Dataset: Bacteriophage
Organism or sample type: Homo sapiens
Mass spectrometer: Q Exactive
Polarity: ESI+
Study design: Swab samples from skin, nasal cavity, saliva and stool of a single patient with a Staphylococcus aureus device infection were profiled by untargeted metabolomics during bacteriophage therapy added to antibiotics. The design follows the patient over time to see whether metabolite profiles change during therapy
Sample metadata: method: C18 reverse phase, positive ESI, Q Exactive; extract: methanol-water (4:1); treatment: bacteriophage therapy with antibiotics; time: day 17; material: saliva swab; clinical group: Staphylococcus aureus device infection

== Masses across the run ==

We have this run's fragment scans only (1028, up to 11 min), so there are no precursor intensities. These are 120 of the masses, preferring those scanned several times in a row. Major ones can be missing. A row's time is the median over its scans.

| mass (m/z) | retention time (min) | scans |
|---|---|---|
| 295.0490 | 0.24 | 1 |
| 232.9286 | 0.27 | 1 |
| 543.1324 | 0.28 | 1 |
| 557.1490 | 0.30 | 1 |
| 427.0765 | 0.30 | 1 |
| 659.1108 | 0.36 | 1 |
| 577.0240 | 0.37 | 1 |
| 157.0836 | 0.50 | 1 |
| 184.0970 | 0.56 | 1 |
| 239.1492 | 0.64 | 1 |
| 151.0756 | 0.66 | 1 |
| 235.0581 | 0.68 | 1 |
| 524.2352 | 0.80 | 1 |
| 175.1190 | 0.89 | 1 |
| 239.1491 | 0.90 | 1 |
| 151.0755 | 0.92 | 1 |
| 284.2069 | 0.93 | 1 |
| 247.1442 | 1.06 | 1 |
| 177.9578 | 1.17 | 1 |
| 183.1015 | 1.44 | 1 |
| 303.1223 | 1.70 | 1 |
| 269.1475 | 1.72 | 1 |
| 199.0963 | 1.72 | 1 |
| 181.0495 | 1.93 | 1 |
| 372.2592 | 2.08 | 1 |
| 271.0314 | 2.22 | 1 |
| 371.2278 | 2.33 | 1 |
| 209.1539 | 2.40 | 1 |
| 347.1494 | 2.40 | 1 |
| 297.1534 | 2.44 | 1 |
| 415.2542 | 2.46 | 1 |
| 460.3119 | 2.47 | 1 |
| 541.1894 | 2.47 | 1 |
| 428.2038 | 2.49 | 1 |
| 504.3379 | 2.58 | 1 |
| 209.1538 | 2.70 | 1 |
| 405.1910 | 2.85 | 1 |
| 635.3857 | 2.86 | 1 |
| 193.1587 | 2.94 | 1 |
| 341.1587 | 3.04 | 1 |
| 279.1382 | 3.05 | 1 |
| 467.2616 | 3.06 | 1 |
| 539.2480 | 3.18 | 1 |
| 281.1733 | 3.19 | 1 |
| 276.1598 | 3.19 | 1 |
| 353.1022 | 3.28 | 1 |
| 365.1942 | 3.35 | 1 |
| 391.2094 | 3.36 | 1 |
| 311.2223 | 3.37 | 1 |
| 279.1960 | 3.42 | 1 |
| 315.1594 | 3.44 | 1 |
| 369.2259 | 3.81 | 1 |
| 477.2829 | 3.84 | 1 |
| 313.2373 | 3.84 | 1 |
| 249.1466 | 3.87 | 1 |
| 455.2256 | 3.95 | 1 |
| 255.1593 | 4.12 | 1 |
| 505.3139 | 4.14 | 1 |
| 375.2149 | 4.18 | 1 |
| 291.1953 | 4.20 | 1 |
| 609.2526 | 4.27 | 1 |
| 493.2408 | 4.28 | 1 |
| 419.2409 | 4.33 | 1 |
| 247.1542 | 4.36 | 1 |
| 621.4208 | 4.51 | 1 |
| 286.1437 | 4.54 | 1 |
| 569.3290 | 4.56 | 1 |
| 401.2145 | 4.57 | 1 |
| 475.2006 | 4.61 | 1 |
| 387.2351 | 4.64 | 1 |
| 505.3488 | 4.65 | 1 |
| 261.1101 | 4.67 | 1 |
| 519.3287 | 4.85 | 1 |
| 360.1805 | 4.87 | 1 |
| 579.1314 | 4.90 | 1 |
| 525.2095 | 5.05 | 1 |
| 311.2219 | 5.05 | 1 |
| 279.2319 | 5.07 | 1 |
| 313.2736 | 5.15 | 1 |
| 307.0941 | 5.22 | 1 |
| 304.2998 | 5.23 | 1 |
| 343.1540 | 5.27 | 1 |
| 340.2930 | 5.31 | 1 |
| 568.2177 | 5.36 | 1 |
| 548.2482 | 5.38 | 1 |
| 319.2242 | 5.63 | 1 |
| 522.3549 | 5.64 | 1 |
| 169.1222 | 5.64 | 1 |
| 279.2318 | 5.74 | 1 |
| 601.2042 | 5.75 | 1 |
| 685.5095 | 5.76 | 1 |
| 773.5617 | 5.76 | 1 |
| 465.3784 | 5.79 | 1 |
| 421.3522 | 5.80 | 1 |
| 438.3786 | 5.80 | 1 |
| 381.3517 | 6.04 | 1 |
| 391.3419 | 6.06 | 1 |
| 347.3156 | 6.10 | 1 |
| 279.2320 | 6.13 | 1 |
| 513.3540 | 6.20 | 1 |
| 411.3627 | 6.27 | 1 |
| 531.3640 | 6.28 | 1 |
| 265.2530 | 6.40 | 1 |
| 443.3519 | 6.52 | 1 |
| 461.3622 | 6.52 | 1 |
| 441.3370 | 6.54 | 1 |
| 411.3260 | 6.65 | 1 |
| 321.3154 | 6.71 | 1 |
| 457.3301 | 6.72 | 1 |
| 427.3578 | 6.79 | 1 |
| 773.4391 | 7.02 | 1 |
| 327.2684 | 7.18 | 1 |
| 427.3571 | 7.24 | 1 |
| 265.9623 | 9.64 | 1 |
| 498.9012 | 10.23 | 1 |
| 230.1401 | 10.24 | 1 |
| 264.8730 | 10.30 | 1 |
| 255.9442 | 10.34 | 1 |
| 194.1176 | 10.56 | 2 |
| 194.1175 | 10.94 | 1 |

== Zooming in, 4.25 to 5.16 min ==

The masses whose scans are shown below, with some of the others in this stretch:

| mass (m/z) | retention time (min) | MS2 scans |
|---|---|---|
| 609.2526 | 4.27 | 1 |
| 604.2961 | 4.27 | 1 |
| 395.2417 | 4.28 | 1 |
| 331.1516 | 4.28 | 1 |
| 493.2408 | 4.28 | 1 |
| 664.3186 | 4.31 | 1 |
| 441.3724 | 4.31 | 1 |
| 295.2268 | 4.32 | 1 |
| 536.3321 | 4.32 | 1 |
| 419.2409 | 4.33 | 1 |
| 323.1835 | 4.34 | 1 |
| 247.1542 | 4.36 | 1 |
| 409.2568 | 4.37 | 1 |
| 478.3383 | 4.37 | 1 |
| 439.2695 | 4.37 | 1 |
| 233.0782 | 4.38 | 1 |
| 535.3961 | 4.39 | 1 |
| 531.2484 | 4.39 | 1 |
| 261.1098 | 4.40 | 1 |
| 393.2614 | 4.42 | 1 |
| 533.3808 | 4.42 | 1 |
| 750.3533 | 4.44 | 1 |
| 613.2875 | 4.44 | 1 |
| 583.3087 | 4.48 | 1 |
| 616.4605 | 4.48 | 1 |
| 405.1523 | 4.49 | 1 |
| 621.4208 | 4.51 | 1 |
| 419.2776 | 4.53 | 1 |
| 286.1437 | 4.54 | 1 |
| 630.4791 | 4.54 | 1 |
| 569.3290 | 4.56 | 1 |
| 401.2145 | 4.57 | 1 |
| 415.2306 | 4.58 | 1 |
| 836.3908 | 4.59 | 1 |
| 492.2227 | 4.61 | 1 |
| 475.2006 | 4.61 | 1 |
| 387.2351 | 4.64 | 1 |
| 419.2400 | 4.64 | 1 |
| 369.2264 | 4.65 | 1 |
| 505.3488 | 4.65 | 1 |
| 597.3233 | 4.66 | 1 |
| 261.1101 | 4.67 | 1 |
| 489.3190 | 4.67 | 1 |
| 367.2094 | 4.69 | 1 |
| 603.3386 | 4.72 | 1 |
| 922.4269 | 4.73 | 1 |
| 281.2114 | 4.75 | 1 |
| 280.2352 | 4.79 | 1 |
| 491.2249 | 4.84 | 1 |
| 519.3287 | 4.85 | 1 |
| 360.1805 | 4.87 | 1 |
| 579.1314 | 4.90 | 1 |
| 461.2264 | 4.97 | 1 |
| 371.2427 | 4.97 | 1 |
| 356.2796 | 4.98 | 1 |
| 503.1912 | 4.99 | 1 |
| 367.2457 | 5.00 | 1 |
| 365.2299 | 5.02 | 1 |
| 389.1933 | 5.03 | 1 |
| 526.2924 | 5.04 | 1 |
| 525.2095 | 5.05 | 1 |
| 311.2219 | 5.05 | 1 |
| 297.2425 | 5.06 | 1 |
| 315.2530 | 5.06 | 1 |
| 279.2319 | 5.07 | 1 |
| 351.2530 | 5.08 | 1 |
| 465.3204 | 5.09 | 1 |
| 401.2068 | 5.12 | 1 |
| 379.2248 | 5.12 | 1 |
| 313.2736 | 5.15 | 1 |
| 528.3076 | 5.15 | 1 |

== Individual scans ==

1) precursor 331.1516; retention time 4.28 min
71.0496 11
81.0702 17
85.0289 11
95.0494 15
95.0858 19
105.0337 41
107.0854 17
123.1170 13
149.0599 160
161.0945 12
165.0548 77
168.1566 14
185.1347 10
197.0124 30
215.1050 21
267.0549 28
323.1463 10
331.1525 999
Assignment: C17H24NaO5+; most likely C17H24O5 as [M+Na]+. No structure assigned. A better scan would help confirm this. Confidence 0.75.
Assigned peaks: 71.0496 = C4H7O+; 81.0702 = C6H9+; 85.0289 = C4H5O2+; 95.0494 = C6H7O+; 95.0858 = C7H11+; 105.0337 = C7H5O+; 107.0854 = C8H11+; 123.1170 = C9H15+; 149.0599 = C9H9O2+; 161.0945 = C9H14NaO+; 165.0548 = C9H9O3+; 215.1050 = C12H16NaO2+; 331.1525 = C17H24NaO5+ (precursor)

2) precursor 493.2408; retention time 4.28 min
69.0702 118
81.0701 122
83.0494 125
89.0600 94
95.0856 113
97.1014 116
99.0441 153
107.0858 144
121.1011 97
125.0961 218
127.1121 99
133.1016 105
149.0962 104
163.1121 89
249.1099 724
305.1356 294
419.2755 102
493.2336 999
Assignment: Candidate ion formulas, none certain: C24H38NaO9+, score 0.25. Small ions: 163.1121 C11H15O+, 149.0962 C10H13O+, 133.1016 C10H13+, 127.1121 C8H15O+, 125.0961 C8H13O+, 121.1011 C9H13+, 107.0858 C8H11+, 99.0441 C5H7O2+, 97.1014 C7H13+, 95.0856 C7H11+, 89.0600 C4H9O2+, 83.0494 C5H7O+, 81.0701 C6H9+, 69.0702 C5H9+.

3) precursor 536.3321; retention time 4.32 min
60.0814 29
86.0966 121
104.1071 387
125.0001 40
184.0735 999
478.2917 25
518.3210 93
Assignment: A weak lead: LPC 18:2;O, C26H50NO8P, [M+H]+. Confidence 0.95.
Assigned peaks: 86.0966 = C5H12N+; 104.1071 = C5H14NO+; 125.0001 = C2H6O4P+; 184.0735 = C5H15NO4P+

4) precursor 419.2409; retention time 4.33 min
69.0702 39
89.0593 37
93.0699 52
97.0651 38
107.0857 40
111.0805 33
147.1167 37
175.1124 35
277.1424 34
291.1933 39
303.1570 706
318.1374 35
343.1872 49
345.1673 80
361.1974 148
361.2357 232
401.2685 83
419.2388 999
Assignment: Ion formula probably C22H36NaO6+. A better scan would help confirm this. Confidence 0.78.
Assigned peaks: 69.0702 = C5H9+; 93.0699 = C7H9+; 97.0651 = C6H9O+; 107.0857 = C8H11+; 111.0805 = C7H11O+; 147.1167 = C11H15+; 175.1124 = C12H15O+; 291.1933 = C16H28NaO3+; 303.1570 = C16H24NaO4+; 343.1872 = C19H28NaO4+; 345.1673 = C18H26NaO5+; 361.2357 = C20H34NaO4+; 419.2388 = C22H36NaO6+ (precursor)

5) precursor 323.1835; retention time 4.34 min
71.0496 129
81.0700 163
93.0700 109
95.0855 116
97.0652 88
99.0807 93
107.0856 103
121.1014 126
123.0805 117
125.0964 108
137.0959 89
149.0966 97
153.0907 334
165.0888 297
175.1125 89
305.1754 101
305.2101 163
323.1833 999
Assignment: Small ions: 137.0959 C9H13O+, 125.0964 C8H13O+, 123.0805 C8H11O+, 121.1014 C9H13+, 107.0856 C8H11+, 99.0807 C6H11O+, 97.0652 C6H9O+, 95.0855 C7H11+, 93.0700 C7H9+, 81.0700 C6H9+, 71.0496 C4H7O+.

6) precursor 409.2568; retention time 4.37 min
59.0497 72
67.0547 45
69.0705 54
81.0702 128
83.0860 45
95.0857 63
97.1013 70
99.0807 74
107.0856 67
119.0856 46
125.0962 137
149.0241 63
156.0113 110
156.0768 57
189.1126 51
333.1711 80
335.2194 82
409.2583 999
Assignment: Small ions: 156.0768 C6H10N3O2+, 125.0962 C8H13O+, 119.0856 C9H11+, 107.0856 C8H11+, 99.0807 C6H11O+, 97.1013 C7H13+, 95.0857 C7H11+, 83.0860 C6H11+, 81.0702 C6H9+, 67.0547 C5H7+.

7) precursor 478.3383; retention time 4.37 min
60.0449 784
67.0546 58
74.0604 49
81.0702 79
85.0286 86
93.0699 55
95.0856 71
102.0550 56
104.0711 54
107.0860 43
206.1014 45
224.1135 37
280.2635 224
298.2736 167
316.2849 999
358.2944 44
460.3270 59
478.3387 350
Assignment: A weak lead: HexCer 18:0;O2, C24H47NO8, [M+H]+. Confidence 0.60.
Assigned peaks: 60.0449 = C2H6NO+; 67.0546 = C5H7+; 74.0604 = C3H8NO+; 81.0702 = C6H9+; 85.0286 = C4H5O2+; 93.0699 = C7H9+; 95.0856 = C7H11+; 102.0550 = C4H8NO2+; 104.0711 = C4H10NO2+; 107.0860 = C8H11+; 280.2635 = C18H34NO+; 298.2736 = C18H36NO2+; 316.2849 = C18H38NO3+; 358.2944 = C20H40NO4+; 460.3270 = C24H46NO7+; 478.3387 = C24H48NO8+ (precursor)

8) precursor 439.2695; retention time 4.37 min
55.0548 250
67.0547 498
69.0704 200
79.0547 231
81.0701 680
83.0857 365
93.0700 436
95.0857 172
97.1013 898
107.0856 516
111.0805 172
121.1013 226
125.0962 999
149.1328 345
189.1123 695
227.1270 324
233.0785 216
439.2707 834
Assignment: Ion formula probably C24H39O7+. Confidence 0.74.
Assigned peaks: 55.0548 = C4H7+; 67.0547 = C5H7+; 69.0704 = C5H9+; 79.0547 = C6H7+; 81.0701 = C6H9+; 83.0857 = C6H11+; 93.0700 = C7H9+; 95.0857 = C7H11+; 97.1013 = C7H13+; 107.0856 = C8H11+; 111.0805 = C7H11O+; 121.1013 = C9H13+; 125.0962 = C8H13O+; 149.1328 = C11H17+; 189.1123 = C9H17O4+; 227.1270 = C12H19O4+; 439.2707 = C24H39O7+ (precursor)

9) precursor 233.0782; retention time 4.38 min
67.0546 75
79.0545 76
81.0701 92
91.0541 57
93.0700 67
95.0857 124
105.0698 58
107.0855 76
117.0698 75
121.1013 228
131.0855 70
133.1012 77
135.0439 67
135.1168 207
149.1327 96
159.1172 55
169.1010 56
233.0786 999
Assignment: C11H14NaO4+; most likely C11H14O4 as [M+Na]+. No structure assigned. Confidence 0.90.
Assigned peaks: 67.0546 = C5H7+; 79.0545 = C6H7+; 81.0701 = C6H9+; 91.0541 = C7H7+; 93.0700 = C7H9+; 95.0857 = C7H11+; 105.0698 = C8H9+; 107.0855 = C8H11+; 117.0698 = C9H9+; 121.1013 = C9H13+; 131.0855 = C10H11+; 135.0439 = C8H7O2+; 233.0786 = C11H14NaO4+ (precursor)

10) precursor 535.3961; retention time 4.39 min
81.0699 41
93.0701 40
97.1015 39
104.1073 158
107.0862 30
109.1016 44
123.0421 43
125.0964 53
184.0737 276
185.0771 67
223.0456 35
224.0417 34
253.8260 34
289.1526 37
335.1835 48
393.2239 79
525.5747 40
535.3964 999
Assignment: Small ions: 125.0964 C8H13O+, 109.1016 C8H13+, 104.1073 C5H14NO+, 97.1015 C7H13+, 93.0701 C7H9+, 81.0699 C6H9+. Possible markers: 104.1073 (choline).

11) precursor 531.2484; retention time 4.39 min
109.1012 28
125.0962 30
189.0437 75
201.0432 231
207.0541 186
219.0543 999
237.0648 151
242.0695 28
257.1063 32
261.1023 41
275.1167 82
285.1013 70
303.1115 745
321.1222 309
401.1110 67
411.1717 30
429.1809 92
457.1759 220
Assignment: Candidate ion formulas, none certain: C23H39N4O8S+, score 0.16.

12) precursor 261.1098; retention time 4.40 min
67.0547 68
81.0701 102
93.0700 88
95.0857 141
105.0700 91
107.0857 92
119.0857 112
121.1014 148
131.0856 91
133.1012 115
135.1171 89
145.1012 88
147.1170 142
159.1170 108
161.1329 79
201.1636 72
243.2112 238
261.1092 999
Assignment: C13H18NaO4+; most likely C13H18O4 as [M+Na]+. No structure assigned. A better scan would help confirm this. Confidence 0.71.
Assigned peaks: 67.0547 = C5H7+; 81.0701 = C6H9+; 93.0700 = C7H9+; 95.0857 = C7H11+; 105.0700 = C8H9+; 107.0857 = C8H11+; 119.0857 = C9H11+; 121.1014 = C9H13+; 131.0856 = C10H11+; 133.1012 = C10H13+; 135.1171 = C10H15+; 145.1012 = C11H13+; 147.1170 = C11H15+; 159.1170 = C12H15+; 261.1092 = C13H18NaO4+ (precursor)

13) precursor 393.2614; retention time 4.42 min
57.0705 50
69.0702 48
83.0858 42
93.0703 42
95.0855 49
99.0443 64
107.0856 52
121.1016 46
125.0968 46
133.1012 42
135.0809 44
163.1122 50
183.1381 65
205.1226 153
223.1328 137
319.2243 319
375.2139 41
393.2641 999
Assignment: Ion formula probably C23H37O5+. Confidence 0.72.
Assigned peaks: 57.0705 = C4H9+; 69.0702 = C5H9+; 83.0858 = C6H11+; 93.0703 = C7H9+; 95.0855 = C7H11+; 99.0443 = C5H7O2+; 107.0856 = C8H11+; 121.1016 = C9H13+; 125.0968 = C8H13O+; 133.1012 = C10H13+; 135.0809 = C9H11O+; 163.1122 = C11H15O+; 183.1381 = C11H19O2+; 205.1226 = C13H17O2+; 223.1328 = C13H19O3+; 393.2641 = C23H37O5+ (precursor)

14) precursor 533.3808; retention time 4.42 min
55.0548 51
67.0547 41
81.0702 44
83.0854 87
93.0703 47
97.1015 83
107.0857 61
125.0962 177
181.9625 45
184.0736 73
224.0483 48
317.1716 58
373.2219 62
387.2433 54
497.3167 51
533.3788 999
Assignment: Candidate ion formulas, none certain: C30H54NaO6+, score 0.11. Small ions: 125.0962 C8H13O+, 107.0857 C8H11+, 97.1015 C7H13+, 93.0703 C7H9+, 83.0854 C6H11+, 81.0702 C6H9+, 67.0547 C5H7+, 55.0548 C4H7+.

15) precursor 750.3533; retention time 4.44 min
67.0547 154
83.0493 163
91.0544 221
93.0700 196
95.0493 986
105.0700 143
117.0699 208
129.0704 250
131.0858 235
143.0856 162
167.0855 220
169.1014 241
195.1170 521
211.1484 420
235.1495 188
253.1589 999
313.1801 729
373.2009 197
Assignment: C34H56NO17+; most likely C34H52O17 as [M+NH4]+. No structure assigned. Confidence 0.75.
Assigned peaks: 67.0547 = C5H7+; 83.0493 = C5H7O+; 91.0544 = C7H7+; 93.0700 = C7H9+; 95.0493 = C6H7O+; 105.0700 = C8H9+; 117.0699 = C9H9+; 129.0704 = C10H9+; 131.0858 = C10H11+; 143.0856 = C11H11+; 167.0855 = C13H11+; 169.1014 = C13H13+; 195.1170 = C15H15+; 211.1484 = C16H19+; 253.1589 = C18H21O+; 313.1801 = C20H25O3+; 373.2009 = C22H29O5+

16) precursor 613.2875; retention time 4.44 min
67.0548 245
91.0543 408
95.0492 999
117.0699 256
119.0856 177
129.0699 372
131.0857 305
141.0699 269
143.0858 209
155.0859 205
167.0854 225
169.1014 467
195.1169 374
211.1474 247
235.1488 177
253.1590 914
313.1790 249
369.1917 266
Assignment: Small ions: 169.1014 C13H13+, 155.0859 C12H11+, 143.0858 C11H11+, 141.0699 C11H9+, 131.0857 C10H11+, 129.0699 C10H9+, 119.0856 C9H11+, 117.0699 C9H9+, 95.0492 C6H7O+, 91.0543 C7H7+, 67.0548 C5H7+. Possible markers: 91.0543 (benzyl or tropylium).

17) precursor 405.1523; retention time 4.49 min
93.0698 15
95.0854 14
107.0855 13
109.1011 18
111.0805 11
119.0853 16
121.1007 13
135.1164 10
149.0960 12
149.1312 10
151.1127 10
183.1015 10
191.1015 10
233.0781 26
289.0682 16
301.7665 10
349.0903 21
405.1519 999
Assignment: Ion formula probably C19H26NaO8+. Confidence 0.76.
Assigned peaks: 93.0698 = C7H9+; 95.0854 = C7H11+; 107.0855 = C8H11+; 109.1011 = C8H13+; 111.0805 = C7H11O+; 119.0853 = C9H11+; 121.1007 = C9H13+; 135.1164 = C10H15+; 149.0960 = C10H13O+; 151.1127 = C10H15O+; 183.1015 = C10H15O3+; 233.0781 = C11H14NaO4+; 289.0682 = C13H14NaO6+; 349.0903 = C15H18NaO8+; 405.1519 = C19H26NaO8+ (precursor)

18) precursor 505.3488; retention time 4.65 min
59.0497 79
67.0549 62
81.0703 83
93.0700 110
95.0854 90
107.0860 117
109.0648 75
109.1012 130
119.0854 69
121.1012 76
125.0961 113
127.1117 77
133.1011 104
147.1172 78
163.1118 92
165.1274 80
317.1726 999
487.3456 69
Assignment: Small ions: 165.1274 C11H17O+, 163.1118 C11H15O+, 147.1172 C11H15+, 133.1011 C10H13+, 127.1117 C8H15O+, 125.0961 C8H13O+, 121.1012 C9H13+, 119.0854 C9H11+, 109.1012 C8H13+, 109.0648 C7H9O+, 107.0860 C8H11+, 95.0854 C7H11+, 93.0700 C7H9+, 81.0703 C6H9+.

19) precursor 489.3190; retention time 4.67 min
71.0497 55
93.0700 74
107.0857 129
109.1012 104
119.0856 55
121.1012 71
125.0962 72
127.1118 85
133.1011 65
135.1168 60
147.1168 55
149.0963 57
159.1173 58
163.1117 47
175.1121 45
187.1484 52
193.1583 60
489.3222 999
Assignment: Small ions: 163.1117 C11H15O+, 159.1173 C12H15+, 149.0963 C10H13O+, 147.1168 C11H15+, 135.1168 C10H15+, 133.1011 C10H13+, 127.1118 C8H15O+, 125.0962 C8H13O+, 121.1012 C9H13+, 119.0856 C9H11+, 109.1012 C8H13+, 107.0857 C8H11+, 93.0700 C7H9+, 71.0497 C4H7O+.

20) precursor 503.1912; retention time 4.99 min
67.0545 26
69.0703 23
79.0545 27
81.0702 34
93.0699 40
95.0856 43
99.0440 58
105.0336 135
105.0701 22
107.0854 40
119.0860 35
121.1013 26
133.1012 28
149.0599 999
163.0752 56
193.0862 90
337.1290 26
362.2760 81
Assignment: C26H31O10+; most likely C26H30O10 as [M+H]+. No structure assigned. Confidence 0.79.
Assigned peaks: 93.0699 = C7H9+; 95.0856 = C7H11+; 99.0440 = C5H7O2+; 105.0336 = C7H5O+; 107.0854 = C8H11+; 149.0599 = C9H9O2+; 163.0752 = C10H11O2+; 193.0862 = C11H13O3+
Structure candidates for C26H30O10 [M+H]+, most likely first: O=C(CCC(=O)OCCOCCOC(=O)c1ccccc1)OCCOCCOC(=O)c1ccccc1 (in silico) (0.16); something else (0.84)

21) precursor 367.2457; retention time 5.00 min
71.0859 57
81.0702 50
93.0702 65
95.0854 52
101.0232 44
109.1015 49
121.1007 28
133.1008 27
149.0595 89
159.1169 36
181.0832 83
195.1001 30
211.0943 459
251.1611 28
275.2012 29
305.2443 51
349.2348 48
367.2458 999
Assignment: Ion formula probably C19H36NaO5+. Confidence 0.84.
Assigned peaks: 71.0859 = C5H11+; 81.0702 = C6H9+; 93.0702 = C7H9+; 95.0854 = C7H11+; 101.0232 = C4H5O3+; 109.1015 = C8H13+; 121.1007 = C9H13+; 133.1008 = C10H13+; 149.0595 = C9H9O2+; 159.1169 = C12H15+; 181.0832 = C8H14NaO3+; 195.1001 = C9H16NaO3+; 211.0943 = C9H16NaO4+; 251.1611 = C13H24NaO3+; 275.2012 = C18H27O2+; 349.2348 = C19H34NaO4+; 367.2458 = C19H36NaO5+ (precursor)

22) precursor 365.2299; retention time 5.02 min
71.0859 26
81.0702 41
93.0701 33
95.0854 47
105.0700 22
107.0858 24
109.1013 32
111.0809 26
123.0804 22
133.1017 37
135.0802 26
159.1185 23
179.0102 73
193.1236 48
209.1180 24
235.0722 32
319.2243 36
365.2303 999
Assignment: Composition C19H34NaO5+; not identified further. This ion alone may not settle the call. Confidence 0.92.
Assigned peaks: 71.0859 = C5H11+; 81.0702 = C6H9+; 93.0701 = C7H9+; 95.0854 = C7H11+; 105.0700 = C8H9+; 107.0858 = C8H11+; 109.1013 = C8H13+; 111.0809 = C7H11O+; 123.0804 = C8H11O+; 133.1017 = C10H13+; 135.0802 = C9H11O+; 209.1180 = C12H17O3+; 319.2243 = C18H32NaO3+; 365.2303 = C19H34NaO5+ (precursor)

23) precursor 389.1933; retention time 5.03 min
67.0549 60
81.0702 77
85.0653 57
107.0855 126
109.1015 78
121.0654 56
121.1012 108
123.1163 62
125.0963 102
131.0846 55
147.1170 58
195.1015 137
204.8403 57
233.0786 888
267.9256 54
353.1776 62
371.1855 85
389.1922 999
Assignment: C20H30NaO6+; most likely C20H30O6 as [M+Na]+. No structure assigned. Confidence 0.89.
Assigned peaks: 67.0549 = C5H7+; 81.0702 = C6H9+; 85.0653 = C5H9O+; 107.0855 = C8H11+; 109.1015 = C8H13+; 121.0654 = C8H9O+; 121.1012 = C9H13+; 123.1163 = C9H15+; 125.0963 = C8H13O+; 131.0846 = C10H11+; 147.1170 = C11H15+; 195.1015 = C11H15O3+; 233.0786 = C11H14NaO4+; 389.1922 = C20H30NaO6+ (precursor)

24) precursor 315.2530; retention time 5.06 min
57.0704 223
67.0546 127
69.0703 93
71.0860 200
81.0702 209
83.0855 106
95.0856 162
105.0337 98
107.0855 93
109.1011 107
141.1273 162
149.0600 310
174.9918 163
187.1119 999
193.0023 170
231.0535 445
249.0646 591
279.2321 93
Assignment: Composition C18H35O4+; not identified further. This ion alone may not settle the call.

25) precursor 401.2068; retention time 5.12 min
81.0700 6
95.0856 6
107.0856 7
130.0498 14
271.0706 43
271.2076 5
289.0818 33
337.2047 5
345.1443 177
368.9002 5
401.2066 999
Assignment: Candidate ion formulas, none certain: C22H29N2O5+, score 0.64. The first would be C22H28N2O5 as [M+H]+. Assuming C22H29N2O5+: fragment formulas: 345.1443 C18H21N2O5+, 289.0818 C14H13N2O5+, 271.0706 C14H11N2O4+, 130.0498 C5H8NO3+, 107.0856 C8H11+. Losses from the precursor: C4H8 to 345.1443.

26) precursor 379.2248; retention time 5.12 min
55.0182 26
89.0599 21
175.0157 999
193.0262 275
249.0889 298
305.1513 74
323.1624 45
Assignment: Candidate ion formulas, none certain: C18H36O6P+, score 0.54; C23H32NaO3+, score 0.08. The first would be C18H35O6P as [M+H]+. Assuming C18H36O6P+: peaks explained: 323.1624 C14H28O6P+, 305.1513 C14H26O5P+, 249.0889 C10H18O5P+, 193.0262 C6H10O5P+, 175.0157 C6H8O4P+.

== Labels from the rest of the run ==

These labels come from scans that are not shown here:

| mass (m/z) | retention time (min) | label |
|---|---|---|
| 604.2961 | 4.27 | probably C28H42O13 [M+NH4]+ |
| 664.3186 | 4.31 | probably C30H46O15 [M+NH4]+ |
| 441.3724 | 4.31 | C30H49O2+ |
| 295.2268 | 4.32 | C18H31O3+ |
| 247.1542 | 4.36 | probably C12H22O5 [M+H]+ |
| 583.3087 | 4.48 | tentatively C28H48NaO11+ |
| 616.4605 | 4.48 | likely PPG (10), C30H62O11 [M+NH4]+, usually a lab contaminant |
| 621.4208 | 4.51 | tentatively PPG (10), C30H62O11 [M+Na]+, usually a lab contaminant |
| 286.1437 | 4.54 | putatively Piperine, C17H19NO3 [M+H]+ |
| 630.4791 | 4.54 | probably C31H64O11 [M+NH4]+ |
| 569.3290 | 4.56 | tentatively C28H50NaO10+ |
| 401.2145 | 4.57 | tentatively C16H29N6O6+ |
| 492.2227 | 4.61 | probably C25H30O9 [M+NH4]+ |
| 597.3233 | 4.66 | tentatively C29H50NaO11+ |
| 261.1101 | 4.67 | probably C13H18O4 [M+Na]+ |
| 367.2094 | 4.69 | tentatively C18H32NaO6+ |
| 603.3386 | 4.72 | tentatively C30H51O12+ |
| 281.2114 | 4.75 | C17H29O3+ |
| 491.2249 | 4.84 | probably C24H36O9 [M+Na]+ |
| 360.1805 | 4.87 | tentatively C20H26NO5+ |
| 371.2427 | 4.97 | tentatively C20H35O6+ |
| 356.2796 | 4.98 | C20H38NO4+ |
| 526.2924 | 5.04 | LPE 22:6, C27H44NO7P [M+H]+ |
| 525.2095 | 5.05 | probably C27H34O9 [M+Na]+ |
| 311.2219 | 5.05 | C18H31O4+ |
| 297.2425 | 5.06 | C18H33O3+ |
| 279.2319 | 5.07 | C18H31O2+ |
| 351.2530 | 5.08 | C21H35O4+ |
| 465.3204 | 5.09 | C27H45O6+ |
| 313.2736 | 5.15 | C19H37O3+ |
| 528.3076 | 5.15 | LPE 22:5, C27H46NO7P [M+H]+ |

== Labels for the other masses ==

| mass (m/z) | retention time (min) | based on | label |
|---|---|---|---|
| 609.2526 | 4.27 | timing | probably [M+Na]+ of the molecule that gives 604.2961 (C28H42O13) |
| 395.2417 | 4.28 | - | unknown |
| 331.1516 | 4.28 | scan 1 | probably C17H24O5 [M+Na]+ |
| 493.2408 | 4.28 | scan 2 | unknown |
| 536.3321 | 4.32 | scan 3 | tentatively LPC 18:2;O, C26H50NO8P [M+H]+ |
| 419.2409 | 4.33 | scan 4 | tentatively C22H36NaO6+ |
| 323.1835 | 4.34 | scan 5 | unknown |
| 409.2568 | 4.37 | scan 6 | unknown |
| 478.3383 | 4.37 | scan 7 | tentatively HexCer 18:0;O2, C24H47NO8 [M+H]+ |
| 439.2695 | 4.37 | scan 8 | tentatively C24H39O7+ |
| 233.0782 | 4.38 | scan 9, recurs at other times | probably C11H14O4 [M+Na]+ (perhaps background, or a peak's tail) |
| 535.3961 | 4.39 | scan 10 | unknown |
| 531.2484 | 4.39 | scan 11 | unknown |
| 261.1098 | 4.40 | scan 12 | probably C13H18O4 [M+Na]+ |
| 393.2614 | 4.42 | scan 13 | tentatively C23H37O5+ |
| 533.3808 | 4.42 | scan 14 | unknown |
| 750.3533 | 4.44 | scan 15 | probably C34H52O17 [M+NH4]+ |
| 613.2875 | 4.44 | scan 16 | unknown |
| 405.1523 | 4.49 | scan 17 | tentatively C19H26NaO8+ |
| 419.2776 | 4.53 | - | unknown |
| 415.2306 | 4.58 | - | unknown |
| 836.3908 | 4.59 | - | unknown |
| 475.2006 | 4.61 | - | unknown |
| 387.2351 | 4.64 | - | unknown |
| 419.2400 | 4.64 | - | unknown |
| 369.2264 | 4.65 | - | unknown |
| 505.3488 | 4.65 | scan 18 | unknown |
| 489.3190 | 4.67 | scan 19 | unknown |
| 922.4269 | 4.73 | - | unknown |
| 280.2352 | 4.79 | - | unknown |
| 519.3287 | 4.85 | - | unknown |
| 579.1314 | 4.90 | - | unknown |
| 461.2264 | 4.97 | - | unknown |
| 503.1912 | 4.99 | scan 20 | probably C26H30O10 [M+H]+ |
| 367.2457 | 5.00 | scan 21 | tentatively C19H36NaO5+ |
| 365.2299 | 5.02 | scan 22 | probably C19H34NaO5+ |
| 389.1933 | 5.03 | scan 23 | probably C20H30O6 [M+Na]+ |
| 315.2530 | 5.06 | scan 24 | probably C18H35O4+ |
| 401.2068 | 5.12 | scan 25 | unknown |
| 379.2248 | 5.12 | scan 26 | unknown |

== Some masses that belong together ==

- At 4.27 min, 2 masses probably come from one molecule, C28H42O13: 604.2961 [M+NH4]+ and 609.2526 [M+Na]+.